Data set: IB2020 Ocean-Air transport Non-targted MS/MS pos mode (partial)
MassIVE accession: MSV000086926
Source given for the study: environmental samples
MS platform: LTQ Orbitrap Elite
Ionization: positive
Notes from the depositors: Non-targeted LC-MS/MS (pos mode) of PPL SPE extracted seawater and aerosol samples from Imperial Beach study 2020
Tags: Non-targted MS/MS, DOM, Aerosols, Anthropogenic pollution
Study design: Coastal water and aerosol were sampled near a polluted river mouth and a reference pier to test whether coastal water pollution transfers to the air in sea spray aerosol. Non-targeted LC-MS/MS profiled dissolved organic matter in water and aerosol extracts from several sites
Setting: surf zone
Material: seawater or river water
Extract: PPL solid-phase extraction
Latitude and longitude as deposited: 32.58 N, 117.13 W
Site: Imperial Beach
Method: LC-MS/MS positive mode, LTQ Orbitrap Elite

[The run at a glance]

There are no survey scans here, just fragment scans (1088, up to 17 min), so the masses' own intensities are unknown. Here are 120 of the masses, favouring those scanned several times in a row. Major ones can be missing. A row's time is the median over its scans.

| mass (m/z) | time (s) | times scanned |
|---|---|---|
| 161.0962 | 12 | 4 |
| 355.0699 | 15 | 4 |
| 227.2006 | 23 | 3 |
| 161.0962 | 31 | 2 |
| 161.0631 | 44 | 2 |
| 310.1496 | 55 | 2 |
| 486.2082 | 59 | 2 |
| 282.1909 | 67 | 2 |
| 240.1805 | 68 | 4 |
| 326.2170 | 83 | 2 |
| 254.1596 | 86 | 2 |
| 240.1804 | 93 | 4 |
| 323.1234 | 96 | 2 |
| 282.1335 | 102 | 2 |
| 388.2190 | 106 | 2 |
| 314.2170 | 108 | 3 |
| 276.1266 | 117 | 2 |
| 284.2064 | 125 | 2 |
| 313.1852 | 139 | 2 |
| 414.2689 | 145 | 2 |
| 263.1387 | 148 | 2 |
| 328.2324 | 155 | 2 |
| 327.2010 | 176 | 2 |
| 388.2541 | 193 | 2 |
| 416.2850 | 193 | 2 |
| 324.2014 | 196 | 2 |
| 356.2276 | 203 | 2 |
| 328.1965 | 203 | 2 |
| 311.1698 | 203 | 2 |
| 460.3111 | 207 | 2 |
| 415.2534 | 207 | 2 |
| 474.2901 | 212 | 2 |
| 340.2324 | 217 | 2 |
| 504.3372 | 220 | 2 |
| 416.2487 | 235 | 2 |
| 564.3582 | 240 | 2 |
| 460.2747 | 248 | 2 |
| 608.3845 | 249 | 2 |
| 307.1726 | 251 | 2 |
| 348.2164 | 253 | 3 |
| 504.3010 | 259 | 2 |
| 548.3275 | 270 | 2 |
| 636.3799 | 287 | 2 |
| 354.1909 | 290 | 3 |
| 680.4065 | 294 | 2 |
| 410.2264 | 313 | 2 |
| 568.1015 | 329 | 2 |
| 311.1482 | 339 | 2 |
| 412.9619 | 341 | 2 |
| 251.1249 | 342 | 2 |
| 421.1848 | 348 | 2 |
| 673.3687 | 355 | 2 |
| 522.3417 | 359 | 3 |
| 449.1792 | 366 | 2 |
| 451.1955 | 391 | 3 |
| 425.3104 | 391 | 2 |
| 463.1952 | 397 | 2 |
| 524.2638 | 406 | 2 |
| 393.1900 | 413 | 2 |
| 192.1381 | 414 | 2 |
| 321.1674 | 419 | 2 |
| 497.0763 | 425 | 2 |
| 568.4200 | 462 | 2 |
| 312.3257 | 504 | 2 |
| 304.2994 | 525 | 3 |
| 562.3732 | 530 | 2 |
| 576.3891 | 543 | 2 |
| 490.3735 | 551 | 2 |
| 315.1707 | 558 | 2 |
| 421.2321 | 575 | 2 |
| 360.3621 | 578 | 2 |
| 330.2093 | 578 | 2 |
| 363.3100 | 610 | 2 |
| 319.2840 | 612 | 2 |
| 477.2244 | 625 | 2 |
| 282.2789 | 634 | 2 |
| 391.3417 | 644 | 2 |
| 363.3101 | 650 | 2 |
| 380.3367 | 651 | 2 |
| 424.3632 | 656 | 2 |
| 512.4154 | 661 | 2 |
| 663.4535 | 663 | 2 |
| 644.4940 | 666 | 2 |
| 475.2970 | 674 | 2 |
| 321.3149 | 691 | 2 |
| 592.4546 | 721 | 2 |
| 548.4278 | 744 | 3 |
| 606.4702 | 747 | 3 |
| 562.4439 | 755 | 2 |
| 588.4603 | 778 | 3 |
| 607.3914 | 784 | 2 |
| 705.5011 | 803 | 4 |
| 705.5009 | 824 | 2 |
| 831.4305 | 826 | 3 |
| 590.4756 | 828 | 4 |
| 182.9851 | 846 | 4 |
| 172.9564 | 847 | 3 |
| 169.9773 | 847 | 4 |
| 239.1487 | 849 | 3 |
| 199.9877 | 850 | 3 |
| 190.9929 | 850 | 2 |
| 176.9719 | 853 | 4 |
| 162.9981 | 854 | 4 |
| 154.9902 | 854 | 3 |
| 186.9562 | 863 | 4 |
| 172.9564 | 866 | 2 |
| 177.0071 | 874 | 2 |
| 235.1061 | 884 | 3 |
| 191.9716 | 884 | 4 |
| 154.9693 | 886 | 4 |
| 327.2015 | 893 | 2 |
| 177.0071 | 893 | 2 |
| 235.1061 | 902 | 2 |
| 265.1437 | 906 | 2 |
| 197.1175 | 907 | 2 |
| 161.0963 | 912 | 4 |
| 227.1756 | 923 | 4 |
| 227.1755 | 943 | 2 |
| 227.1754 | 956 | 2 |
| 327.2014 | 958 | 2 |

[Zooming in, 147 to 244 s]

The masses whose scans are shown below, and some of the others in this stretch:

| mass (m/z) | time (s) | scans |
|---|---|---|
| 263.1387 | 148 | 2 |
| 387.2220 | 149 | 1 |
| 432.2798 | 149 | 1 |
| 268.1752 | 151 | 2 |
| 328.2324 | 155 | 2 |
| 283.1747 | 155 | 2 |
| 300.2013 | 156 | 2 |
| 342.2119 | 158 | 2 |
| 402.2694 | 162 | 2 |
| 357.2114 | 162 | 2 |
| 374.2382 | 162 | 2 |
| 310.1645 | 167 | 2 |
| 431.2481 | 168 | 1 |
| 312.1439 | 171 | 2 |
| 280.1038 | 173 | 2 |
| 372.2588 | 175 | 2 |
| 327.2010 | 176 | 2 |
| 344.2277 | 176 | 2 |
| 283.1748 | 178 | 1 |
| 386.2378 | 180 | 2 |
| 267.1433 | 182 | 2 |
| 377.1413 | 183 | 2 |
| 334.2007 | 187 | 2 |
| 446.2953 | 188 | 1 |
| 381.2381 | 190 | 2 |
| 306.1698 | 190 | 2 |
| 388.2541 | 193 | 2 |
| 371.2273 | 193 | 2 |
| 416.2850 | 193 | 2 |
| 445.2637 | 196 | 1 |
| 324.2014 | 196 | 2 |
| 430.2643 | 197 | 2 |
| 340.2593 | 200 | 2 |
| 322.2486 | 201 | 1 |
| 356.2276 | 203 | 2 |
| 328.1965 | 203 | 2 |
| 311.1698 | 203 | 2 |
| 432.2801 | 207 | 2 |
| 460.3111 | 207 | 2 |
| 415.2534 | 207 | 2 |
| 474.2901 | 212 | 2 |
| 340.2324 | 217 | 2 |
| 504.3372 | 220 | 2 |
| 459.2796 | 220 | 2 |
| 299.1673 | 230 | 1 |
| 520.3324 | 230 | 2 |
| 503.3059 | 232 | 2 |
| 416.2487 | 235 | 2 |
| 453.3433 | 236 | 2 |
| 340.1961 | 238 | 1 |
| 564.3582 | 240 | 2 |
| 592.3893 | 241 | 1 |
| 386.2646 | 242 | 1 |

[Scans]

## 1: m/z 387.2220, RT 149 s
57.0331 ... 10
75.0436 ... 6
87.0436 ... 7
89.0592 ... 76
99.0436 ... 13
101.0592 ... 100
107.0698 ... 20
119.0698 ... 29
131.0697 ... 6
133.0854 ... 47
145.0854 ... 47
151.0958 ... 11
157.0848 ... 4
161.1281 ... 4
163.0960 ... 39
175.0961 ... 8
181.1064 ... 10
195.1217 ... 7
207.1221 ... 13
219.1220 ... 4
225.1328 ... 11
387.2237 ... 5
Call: Ion C16H35O10+, likely [M+H]+ of C16H34O10; structure open.
Peak formulas, by exact mass:
  57.0331 C3H5O+
  75.0436 C3H7O2+
  87.0436 C4H7O2+
  89.0592 C4H9O2+
  99.0436 C5H7O2+
  101.0592 C5H9O2+
  107.0698 C4H11O3+
  119.0698 C5H11O3+
  131.0697 C6H11O3+
  133.0854 C6H13O3+
  145.0854 C7H13O3+
  151.0958 C6H15O4+
  157.0848 C8H13O3+
  163.0960 C7H15O4+
  175.0961 C8H15O4+
  181.1064 C7H17O5+
  195.1217 C8H19O5+
  207.1221 C9H19O5+
  225.1328 C9H21O6+
  387.2237 C16H35O10+ (precursor)
Candidates for C16H34O10 [M+H]+, with the chance of each:
  OCCOCCOCC(O)COCCOCC(O)COCCOCCO (in silico) 11%
  OCCOCC(COCCOCC(COCCO)OCCO)OCCO 5%
  none of these 84%

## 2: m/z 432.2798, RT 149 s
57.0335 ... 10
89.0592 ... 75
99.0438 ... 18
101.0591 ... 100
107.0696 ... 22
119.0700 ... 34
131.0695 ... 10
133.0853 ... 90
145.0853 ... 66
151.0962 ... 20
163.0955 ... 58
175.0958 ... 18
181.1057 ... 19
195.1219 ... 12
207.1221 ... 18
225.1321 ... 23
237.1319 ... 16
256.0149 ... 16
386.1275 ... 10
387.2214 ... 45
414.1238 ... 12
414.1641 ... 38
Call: Ion C18H42NO10+, likely [M+NH4]+ of C18H38O10; structure open. Likely class: Organooxygen compounds.
Peak formulas, by exact mass:
  57.0335 C3H5O+
  89.0592 C4H9O2+
  99.0438 C5H7O2+
  101.0591 C5H9O2+
  107.0696 C4H11O3+
  119.0700 C5H11O3+
  131.0695 C6H11O3+
  133.0853 C6H13O3+
  145.0853 C7H13O3+
  151.0962 C6H15O4+
  163.0955 C7H15O4+
  175.0958 C8H15O4+
  181.1057 C7H17O5+
  195.1219 C8H19O5+
  207.1221 C9H19O5+
  225.1321 C9H21O6+
  237.1319 C10H21O6+
  387.2214 C16H35O10+ (C2H7N lost)

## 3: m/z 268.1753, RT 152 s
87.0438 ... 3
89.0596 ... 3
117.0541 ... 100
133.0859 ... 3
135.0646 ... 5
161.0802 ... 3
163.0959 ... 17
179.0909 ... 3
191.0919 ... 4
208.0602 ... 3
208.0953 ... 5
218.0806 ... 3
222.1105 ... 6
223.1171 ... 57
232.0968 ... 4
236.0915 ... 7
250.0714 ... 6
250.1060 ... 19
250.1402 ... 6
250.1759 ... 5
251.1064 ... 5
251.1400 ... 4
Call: Ion C11H26NO6+, likely [M+NH4]+ of C11H22O6; structure open. Likely class: Carboxylic acids and derivatives. This scan alone may not settle the call.
Peak formulas, by exact mass:
  117.0541 C5H9O3+
  135.0646 C5H11O4+
  163.0959 C7H15O4+
  223.1171 C9H19O6+ (C2H7N lost)

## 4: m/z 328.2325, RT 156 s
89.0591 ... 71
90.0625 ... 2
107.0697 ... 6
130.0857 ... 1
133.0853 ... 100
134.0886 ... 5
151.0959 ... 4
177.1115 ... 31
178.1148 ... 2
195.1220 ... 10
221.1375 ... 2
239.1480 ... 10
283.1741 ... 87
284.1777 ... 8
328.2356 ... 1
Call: Ion C14H34NO7+, likely [M+NH4]+ of C14H30O7; structure open.
Peak formulas, by exact mass:
  89.0591 C4H9O2+
  107.0697 C4H11O3+
  133.0853 C6H13O3+
  151.0959 C6H15O4+
  177.1115 C8H17O4+
  195.1220 C8H19O5+
  239.1480 C10H23O6+ (C4H11NO lost)
  283.1741 C12H27O7+ (C2H7N lost)
Candidates for C14H30O7 [M+NH4]+, with the chance of each:
  CCOCCOCCOCCOCCOCCOCCO 61%
  none of these 39%

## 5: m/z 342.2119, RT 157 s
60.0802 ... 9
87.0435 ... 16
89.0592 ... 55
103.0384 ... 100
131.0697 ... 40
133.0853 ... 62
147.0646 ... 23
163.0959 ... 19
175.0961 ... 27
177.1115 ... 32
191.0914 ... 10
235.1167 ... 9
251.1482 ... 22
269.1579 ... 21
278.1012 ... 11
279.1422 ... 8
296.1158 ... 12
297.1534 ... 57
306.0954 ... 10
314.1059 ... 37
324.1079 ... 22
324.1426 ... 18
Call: Tentatively CCOC(=O)COCCOCCOCCOCCOCCO or a related isomer (C14H28O8, [M+NH4]+).
Peak formulas, by exact mass:
  87.0435 C4H7O2+
  89.0592 C4H9O2+
  103.0384 C4H7O3+
  131.0697 C6H11O3+
  133.0853 C6H13O3+
  147.0646 C6H11O4+
  163.0959 C7H15O4+
  175.0961 C8H15O4+
  177.1115 C8H17O4+
  251.1482 C11H23O6+ (C3H9NO2 lost)
  269.1579 C11H25O7+ (C3H7NO lost)
  279.1422 C12H23O7+
  297.1534 C12H25O8+ (C2H7N lost)
Candidates for C14H28O8 [M+NH4]+, with the chance of each:
  CCOC(=O)COCCOCCOCCOCCOCCO 42%
  none of these 58%

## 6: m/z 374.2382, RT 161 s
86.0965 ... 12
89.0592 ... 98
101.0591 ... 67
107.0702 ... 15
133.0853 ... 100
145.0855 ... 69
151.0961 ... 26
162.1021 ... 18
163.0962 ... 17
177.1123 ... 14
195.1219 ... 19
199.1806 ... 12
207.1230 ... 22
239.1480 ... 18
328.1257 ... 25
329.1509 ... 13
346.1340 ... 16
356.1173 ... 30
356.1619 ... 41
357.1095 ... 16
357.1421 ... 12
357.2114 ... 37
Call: Ion C15H36NO9+, likely [M+NH4]+ of C15H32O9; structure open. Likely class: Glycerolipids.
Peak formulas, by exact mass:
  89.0592 C4H9O2+
  101.0591 C5H9O2+
  107.0702 C4H11O3+
  133.0853 C6H13O3+
  145.0855 C7H13O3+
  151.0961 C6H15O4+
  163.0962 C7H15O4+
  177.1123 C8H17O4+
  195.1219 C8H19O5+
  239.1480 C10H23O6+
Candidates for C15H32O9 [M+NH4]+, with the chance of each:
  1,3-bis[2-[2-(2-hydroxyethoxy)ethoxy]ethoxy]propan-2-ol, OCCOCCOCCOCC(O)COCCOCCOCCO 15%
  OCCOCCOCCOCCOCC(O)COCCOCCO (in silico) 9%
  OCCOCCOCCOCCOCCOCCOCC(O)CO 4%
  none of these 72%

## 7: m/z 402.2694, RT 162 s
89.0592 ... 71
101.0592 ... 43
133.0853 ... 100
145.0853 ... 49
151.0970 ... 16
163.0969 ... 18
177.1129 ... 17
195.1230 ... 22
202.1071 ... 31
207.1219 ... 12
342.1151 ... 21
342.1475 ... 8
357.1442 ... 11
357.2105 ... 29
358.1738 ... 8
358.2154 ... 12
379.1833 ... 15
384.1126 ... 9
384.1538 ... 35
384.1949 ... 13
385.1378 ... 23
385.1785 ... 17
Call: Tentative composition C17H40NO9+. This scan alone may not settle the call.
Peak formulas, by exact mass:
  89.0592 C4H9O2+
  101.0592 C5H9O2+
  133.0853 C6H13O3+
  145.0853 C7H13O3+
  202.1071 C9H16NO4+
  207.1219 C9H19O5+
  357.2105 C15H33O9+ (C2H7N lost)

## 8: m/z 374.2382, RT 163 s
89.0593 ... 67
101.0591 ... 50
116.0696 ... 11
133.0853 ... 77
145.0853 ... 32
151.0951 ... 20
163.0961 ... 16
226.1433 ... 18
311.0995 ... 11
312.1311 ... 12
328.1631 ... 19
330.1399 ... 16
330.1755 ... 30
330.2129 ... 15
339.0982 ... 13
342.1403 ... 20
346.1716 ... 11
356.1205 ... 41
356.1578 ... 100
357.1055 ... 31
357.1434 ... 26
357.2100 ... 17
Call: Ion formula C15H36NO9+; adduct and structure open. This scan alone may not settle the call.

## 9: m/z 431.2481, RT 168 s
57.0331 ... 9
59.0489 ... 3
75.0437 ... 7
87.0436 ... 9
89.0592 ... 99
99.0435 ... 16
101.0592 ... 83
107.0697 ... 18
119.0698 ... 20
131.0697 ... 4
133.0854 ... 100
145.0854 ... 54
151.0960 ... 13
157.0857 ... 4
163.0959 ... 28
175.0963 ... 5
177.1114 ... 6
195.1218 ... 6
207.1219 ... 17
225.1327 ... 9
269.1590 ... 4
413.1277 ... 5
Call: Ion C18H39O11+, likely [M+H]+ of C18H38O11; structure open. Likely class: Organooxygen compounds.
Peak formulas, by exact mass:
  57.0331 C3H5O+
  75.0437 C3H7O2+
  87.0436 C4H7O2+
  89.0592 C4H9O2+
  99.0435 C5H7O2+
  101.0592 C5H9O2+
  107.0697 C4H11O3+
  119.0698 C5H11O3+
  131.0697 C6H11O3+
  133.0854 C6H13O3+
  145.0854 C7H13O3+
  151.0960 C6H15O4+
  163.0959 C7H15O4+
  175.0963 C8H15O4+
  177.1114 C8H17O4+
  195.1218 C8H19O5+
  207.1219 C9H19O5+
  225.1327 C9H21O6+

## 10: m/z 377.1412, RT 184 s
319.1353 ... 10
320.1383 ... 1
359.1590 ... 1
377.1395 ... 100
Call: Tentative composition C14H26NaO10+.
Peak formulas, by exact mass:
  319.1353 C12H24NaO8+ (C2H2O2 lost)
  377.1395 C14H26NaO10+ (precursor)

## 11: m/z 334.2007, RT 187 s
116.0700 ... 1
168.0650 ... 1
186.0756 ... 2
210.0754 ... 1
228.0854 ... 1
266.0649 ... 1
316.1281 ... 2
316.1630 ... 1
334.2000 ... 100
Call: Ion C19H28NO4+, likely [M+H]+ of C19H27NO4; structure open. This scan alone may not settle the call.
Peak formulas, by exact mass:
  116.0700 C5H10NO2+
  168.0650 C8H10NO3+
  186.0756 C8H12NO4+
  210.0754 C10H12NO4+
  334.2000 C19H28NO4+ (precursor)
Candidates for C19H27NO4 [M+H]+, with the chance of each:
  Drotebanol, COc1ccc2c(c1OC)C13CCN(C)C(C2)C1(O)CCC(O)C3 24%
  none of these 76%

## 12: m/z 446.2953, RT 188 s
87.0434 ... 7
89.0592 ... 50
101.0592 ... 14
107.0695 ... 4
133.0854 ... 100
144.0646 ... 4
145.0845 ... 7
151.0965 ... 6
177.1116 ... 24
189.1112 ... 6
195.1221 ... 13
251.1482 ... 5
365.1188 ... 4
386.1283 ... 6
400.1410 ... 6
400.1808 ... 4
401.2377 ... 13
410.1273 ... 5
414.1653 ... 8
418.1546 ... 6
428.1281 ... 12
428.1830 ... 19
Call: Ion C19H44NO10+, likely [M+NH4]+ of C19H40O10; structure open.
Peak formulas, by exact mass:
  87.0434 C4H7O2+
  89.0592 C4H9O2+
  101.0592 C5H9O2+
  107.0695 C4H11O3+
  133.0854 C6H13O3+
  145.0845 C7H13O3+
  151.0965 C6H15O4+
  177.1116 C8H17O4+
  189.1112 C9H17O4+
  195.1221 C8H19O5+

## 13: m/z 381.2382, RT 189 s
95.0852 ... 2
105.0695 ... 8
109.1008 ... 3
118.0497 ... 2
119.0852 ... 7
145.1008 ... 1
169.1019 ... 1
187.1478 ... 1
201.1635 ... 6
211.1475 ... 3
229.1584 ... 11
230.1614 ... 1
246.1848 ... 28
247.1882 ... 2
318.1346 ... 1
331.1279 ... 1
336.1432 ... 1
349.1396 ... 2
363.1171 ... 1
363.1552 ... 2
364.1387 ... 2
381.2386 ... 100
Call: Low-mass fragments fit 119.0852 C9H11+, 118.0497 C4H8NO3+, 109.1008 C8H13+, 105.0695 C8H9+, 95.0852 C7H11+. Formula: undetermined. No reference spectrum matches.

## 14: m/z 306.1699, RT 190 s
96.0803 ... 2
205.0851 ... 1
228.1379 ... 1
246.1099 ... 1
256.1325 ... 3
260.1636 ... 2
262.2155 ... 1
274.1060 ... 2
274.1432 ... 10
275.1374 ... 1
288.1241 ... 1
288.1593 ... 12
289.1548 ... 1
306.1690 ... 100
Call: Ion C17H24NO4+, likely [M+H]+ of C17H23NO4; structure open.
Peak formulas, by exact mass:
  96.0803 C6H10N+
  205.0851 C12H13O3+
  228.1379 C15H18NO+ (C2H6O3 lost)
  256.1325 C16H18NO2+
  260.1636 C16H22NO2+ (CH2O2 lost)
  274.1432 C16H20NO3+ (CH4O lost)
  306.1690 C17H24NO4+ (precursor)
Candidates for C17H23NO4 [M+H]+, with the chance of each:
  COC1CC=C2CCN3CCCC4(O)COC(=O)C=C4C23C1 21%
  COC1CC=C2CCN3CCCC4(CO)OC(=O)C=C4C23C1 6%
  CCC1=CC2CC3(OC(=O)C=C13)C1CCC(C(OC)OC)N21 4%
  COC(=O)CCC1CC2=CC(=O)OC23CC1N1CCCCC13 (in silico) 3%
  none of these 66%

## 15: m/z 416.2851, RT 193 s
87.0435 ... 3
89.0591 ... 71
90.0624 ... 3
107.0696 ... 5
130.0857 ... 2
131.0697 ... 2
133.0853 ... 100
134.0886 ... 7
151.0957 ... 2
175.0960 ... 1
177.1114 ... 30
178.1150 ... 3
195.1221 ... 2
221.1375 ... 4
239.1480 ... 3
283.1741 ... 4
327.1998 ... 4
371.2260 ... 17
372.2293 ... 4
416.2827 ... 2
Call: Ion C18H42NO9+, likely [M+NH4]+ of C18H38O9; structure open. Likely class: Organooxygen compounds.
Peak formulas, by exact mass:
  89.0591 C4H9O2+
  107.0696 C4H11O3+
  133.0853 C6H13O3+
  177.1114 C8H17O4+
  283.1741 C12H27O7+
  327.1998 C14H31O8+ (C4H11NO lost)
  371.2260 C16H35O9+ (C2H7N lost)
  416.2827 C18H42NO9+ (precursor)
Candidates for C18H38O9 [M+NH4]+, with the chance of each:
  3,6,9,12,15,18,21,24-octaoxahexacosan-1-ol, CCOCCOCCOCCOCCOCCOCCOCCOCCO 41%
  none of these 59%

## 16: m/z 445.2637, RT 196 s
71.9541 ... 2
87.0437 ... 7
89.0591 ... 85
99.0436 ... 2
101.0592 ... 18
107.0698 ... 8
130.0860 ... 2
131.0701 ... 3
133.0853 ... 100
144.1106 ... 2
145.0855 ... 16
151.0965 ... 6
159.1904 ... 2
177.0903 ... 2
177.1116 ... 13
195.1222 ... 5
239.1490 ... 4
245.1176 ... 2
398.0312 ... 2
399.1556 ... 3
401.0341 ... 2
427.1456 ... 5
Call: Ion C19H41O11+, likely [M+H]+ of C19H40O11; structure open. Likely class: Glycerolipids.
Peak formulas, by exact mass:
  87.0437 C4H7O2+
  89.0591 C4H9O2+
  101.0592 C5H9O2+
  107.0698 C4H11O3+
  133.0853 C6H13O3+
  145.0855 C7H13O3+
  151.0965 C6H15O4+
  177.1116 C8H17O4+
  195.1222 C8H19O5+

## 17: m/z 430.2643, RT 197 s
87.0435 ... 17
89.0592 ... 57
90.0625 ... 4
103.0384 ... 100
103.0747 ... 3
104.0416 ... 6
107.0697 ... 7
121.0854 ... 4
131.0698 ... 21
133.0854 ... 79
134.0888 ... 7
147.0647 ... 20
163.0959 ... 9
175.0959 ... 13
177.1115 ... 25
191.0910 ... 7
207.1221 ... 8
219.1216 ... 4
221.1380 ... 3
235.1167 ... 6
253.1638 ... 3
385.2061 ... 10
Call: Tentatively CCOC(=O)COCCOCCOCCOCCOCCOCCOCCO (C18H36O10, [M+NH4]+). Likely class: Carboxylic acids and derivatives.
Peak formulas, by exact mass:
  87.0435 C4H7O2+
  89.0592 C4H9O2+
  103.0384 C4H7O3+
  107.0697 C4H11O3+
  121.0854 C5H13O3+
  131.0698 C6H11O3+
  133.0854 C6H13O3+
  147.0647 C6H11O4+
  163.0959 C7H15O4+
  175.0959 C8H15O4+
  177.1115 C8H17O4+
  191.0910 C8H15O5+
  207.1221 C9H19O5+
  235.1167 C10H19O6+
  385.2061 C16H33O10+ (C2H7N lost)
Candidates for C18H36O10 [M+NH4]+, with the chance of each:
  CCOC(=O)COCCOCCOCCOCCOCCOCCOCCO 68%
  COC(=O)CCOCCOCCOCCOCCOCCOCCOCCO 5%
  none of these 27%

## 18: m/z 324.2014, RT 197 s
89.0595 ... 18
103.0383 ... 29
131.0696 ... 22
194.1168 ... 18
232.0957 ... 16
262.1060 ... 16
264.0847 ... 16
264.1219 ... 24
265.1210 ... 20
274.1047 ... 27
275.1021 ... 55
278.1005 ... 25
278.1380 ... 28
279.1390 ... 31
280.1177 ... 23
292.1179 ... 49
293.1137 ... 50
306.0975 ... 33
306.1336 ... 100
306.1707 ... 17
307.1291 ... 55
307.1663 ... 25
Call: Tentative composition C14H30NO7+. This ion alone may not settle the call.

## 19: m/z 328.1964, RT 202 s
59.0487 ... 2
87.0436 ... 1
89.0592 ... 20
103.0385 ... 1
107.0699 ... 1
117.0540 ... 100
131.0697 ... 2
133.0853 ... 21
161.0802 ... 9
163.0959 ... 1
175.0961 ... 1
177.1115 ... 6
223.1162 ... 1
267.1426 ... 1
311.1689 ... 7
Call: Likely COC(=O)COCCOCCOCCOCCOCCO (C13H26O8, [M+NH4]+). Likely class: Carboxylic acids and derivatives.
Peak formulas, by exact mass:
  89.0592 C4H9O2+ from *CCOCCO
  117.0540 C5H9O3+
  133.0853 C6H13O3+ from *CCOCCOCCO
  161.0802 C7H13O4+
  177.1115 C8H17O4+ from *CCOCCOCCOCCO
  311.1689 C13H27O8+ (NH3 lost)
Candidates for C13H26O8 [M+NH4]+, with the chance of each:
  COC(=O)COCCOCCOCCOCCOCCO 73%
  none of these 27%

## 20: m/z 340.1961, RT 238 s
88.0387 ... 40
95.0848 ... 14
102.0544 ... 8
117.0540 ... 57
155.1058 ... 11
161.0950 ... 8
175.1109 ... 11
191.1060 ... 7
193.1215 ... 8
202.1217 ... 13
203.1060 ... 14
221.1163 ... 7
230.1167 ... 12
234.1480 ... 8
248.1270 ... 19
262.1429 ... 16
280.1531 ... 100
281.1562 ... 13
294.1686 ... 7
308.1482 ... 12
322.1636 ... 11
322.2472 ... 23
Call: Tentative composition C14H30NO8+. This scan alone may not settle the call.

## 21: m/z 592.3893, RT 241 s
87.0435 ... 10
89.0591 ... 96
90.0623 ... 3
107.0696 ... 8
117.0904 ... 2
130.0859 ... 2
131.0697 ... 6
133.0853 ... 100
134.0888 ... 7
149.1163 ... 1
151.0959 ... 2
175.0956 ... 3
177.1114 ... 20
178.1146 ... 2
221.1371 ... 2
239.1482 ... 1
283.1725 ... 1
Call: Ion C26H58NO13+, likely [M+NH4]+ of C26H54O13; structure open. Likely class: Organooxygen compounds.
Peak formulas, by exact mass:
  87.0435 C4H7O2+
  89.0591 C4H9O2+
  107.0696 C4H11O3+
  131.0697 C6H11O3+
  133.0853 C6H13O3+
  177.1114 C8H17O4+
Candidates for C26H54O13 [M+NH4]+, with the chance of each:
  CCOCCOCCOCCOCCOCCOCCOCCOCCOCCOCCOCCOCCO 43%
  OCCOCCOCCOCCOCCOCCCCOCCOCCOCCOCCOCCOCCO 5%
  none of these 52%

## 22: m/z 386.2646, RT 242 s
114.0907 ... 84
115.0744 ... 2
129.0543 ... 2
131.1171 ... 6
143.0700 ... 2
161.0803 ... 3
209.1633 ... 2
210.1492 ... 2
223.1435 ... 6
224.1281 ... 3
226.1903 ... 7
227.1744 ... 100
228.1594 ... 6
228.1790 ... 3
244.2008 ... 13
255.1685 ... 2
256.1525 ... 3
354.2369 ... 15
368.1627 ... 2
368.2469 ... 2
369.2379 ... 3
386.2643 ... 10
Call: Ion C19H36N3O5+, likely [M+H]+ of C19H35N3O5; structure open. Likely class: Fatty Acyls.
Peak formulas, by exact mass:
  114.0907 C6H12NO+
  131.1171 C6H15N2O+
  223.1435 C12H19N2O2+
  226.1903 C12H24N3O+
  227.1744 C12H23N2O2+
  244.2008 C12H26N3O2+
  354.2369 C18H32N3O4+ (CH4O lost)
  386.2643 C19H36N3O5+ (precursor)

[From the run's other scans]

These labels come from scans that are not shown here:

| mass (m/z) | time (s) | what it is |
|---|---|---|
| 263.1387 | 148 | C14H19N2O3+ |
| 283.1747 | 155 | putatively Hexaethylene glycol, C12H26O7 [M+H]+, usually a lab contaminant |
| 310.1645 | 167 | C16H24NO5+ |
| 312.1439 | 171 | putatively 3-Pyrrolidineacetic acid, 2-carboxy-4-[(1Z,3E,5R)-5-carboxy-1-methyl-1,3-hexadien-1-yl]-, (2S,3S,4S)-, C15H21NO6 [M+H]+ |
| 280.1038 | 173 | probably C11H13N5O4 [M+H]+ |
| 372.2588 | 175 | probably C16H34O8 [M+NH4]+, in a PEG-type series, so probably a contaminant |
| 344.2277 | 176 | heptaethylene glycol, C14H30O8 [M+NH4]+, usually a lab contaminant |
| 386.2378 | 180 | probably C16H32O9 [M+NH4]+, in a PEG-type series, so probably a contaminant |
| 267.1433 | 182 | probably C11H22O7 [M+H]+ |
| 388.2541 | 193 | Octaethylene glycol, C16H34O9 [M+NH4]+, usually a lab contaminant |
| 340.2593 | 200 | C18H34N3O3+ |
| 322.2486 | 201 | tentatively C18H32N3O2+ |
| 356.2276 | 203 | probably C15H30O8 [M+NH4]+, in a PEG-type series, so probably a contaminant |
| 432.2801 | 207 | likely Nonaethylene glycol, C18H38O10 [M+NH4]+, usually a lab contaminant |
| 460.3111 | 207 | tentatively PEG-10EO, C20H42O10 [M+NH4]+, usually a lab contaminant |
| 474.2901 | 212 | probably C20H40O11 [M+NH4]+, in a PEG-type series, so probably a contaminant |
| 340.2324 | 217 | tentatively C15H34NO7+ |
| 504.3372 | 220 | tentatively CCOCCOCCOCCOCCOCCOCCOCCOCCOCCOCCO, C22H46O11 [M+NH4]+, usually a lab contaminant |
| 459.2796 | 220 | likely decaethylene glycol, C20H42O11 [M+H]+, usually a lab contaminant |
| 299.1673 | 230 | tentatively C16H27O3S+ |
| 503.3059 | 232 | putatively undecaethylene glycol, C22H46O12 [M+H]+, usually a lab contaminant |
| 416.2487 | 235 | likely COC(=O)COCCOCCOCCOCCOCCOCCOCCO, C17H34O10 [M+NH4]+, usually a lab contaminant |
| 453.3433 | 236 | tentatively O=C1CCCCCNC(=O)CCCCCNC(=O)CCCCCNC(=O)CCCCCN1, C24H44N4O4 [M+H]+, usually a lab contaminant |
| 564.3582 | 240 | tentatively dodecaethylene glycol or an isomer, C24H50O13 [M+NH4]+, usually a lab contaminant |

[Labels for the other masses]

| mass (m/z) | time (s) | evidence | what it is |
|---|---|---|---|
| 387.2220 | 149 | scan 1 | probably C16H34O10 [M+H]+ |
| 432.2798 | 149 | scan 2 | probably C18H38O10 [M+NH4]+ |
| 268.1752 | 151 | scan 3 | probably C11H22O6 [M+NH4]+ |
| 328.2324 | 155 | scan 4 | probably C14H30O7 [M+NH4]+, in a PEG-type series, so probably a contaminant |
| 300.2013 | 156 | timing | probably [M+NH4]+ of the molecule that gives 283.1747 (putatively Hexaethylene glycol), usually a lab contaminant |
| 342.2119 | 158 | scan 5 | tentatively CCOC(=O)COCCOCCOCCOCCOCCO or an isomer, C14H28O8 [M+NH4]+, usually a lab contaminant |
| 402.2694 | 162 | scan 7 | tentatively C17H40NO9+ |
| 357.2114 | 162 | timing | probably [M+H]+ of the molecule that gives 374.2382 (C15H32O9) |
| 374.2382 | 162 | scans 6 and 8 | probably C15H32O9 [M+NH4]+ |
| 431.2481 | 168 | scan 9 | probably C18H38O11 [M+H]+ |
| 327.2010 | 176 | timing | probably [M+H]+ of the molecule that gives 344.2277 (heptaethylene glycol), usually a lab contaminant |
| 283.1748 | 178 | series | probably a PEG-type polymer or detergent, in a series with steps of C2H4O |
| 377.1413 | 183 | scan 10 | tentatively C14H26NaO10+ |
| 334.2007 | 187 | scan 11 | probably C19H27NO4 [M+H]+ |
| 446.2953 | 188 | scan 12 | probably C19H40O10 [M+NH4]+ |
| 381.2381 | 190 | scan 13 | unknown |
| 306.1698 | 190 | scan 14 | probably C17H23NO4 [M+H]+ |
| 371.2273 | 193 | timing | probably [M+H]+ of the molecule that gives 388.2541 (Octaethylene glycol), usually a lab contaminant |
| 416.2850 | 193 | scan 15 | probably C18H38O9 [M+NH4]+, in a PEG-type series, so probably a contaminant |
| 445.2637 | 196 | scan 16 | probably C19H40O11 [M+H]+ |
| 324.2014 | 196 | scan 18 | tentatively C14H30NO7+ |
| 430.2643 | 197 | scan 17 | tentatively CCOC(=O)COCCOCCOCCOCCOCCOCCOCCO, C18H36O10 [M+NH4]+, usually a lab contaminant |
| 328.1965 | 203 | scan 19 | likely COC(=O)COCCOCCOCCOCCOCCO, C13H26O8 [M+NH4]+, usually a lab contaminant |
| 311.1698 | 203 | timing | probably [M+H]+ of the molecule that gives 328.1965 (likely COC(=O)COCCOCCOCCOCCOCCO), usually a lab contaminant |
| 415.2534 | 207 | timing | probably [M+H]+ of the molecule that gives 432.2801 (likely Nonaethylene glycol), usually a lab contaminant |
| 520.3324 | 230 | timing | probably [M+NH4]+ of the molecule that gives 503.3059 (putatively undecaethylene glycol), usually a lab contaminant |
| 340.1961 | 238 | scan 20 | tentatively C14H30NO8+ |
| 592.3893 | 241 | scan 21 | probably C26H54O13 [M+NH4]+, in a PEG-type series, so probably a contaminant |
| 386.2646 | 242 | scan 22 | probably C19H35N3O5 [M+H]+ |

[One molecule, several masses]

- At 155 s, 2 masses probably come from one molecule, putatively Hexaethylene glycol (C12H26O7), usually a lab contaminant: 283.1747 [M+H]+ and 300.2013 [M+NH4]+.
- At 162 s, 2 masses probably come from one molecule, C15H32O9: 374.2382 [M+NH4]+ and 357.2114 [M+H]+.
- At 176 s, 2 masses probably come from one molecule, heptaethylene glycol (C14H30O8), usually a lab contaminant: 344.2277 [M+NH4]+ and 327.2010 [M+H]+.
- At 193 s, 2 masses probably come from one molecule, Octaethylene glycol (C16H34O9), usually a lab contaminant: 388.2541 [M+NH4]+ and 371.2273 [M+H]+.
- At 203 s, 2 masses probably come from one molecule, likely COC(=O)COCCOCCOCCOCCOCCO (C13H26O8), usually a lab contaminant: 328.1965 [M+NH4]+ and 311.1698 [M+H]+.
- At 207 s, 2 masses probably come from one molecule, likely Nonaethylene glycol (C18H38O10), usually a lab contaminant: 432.2801 [M+NH4]+ and 415.2534 [M+H]+.
- At 232 s, 2 masses probably come from one molecule, putatively undecaethylene glycol (C22H46O12), usually a lab contaminant: 503.3059 [M+H]+ and 520.3324 [M+NH4]+.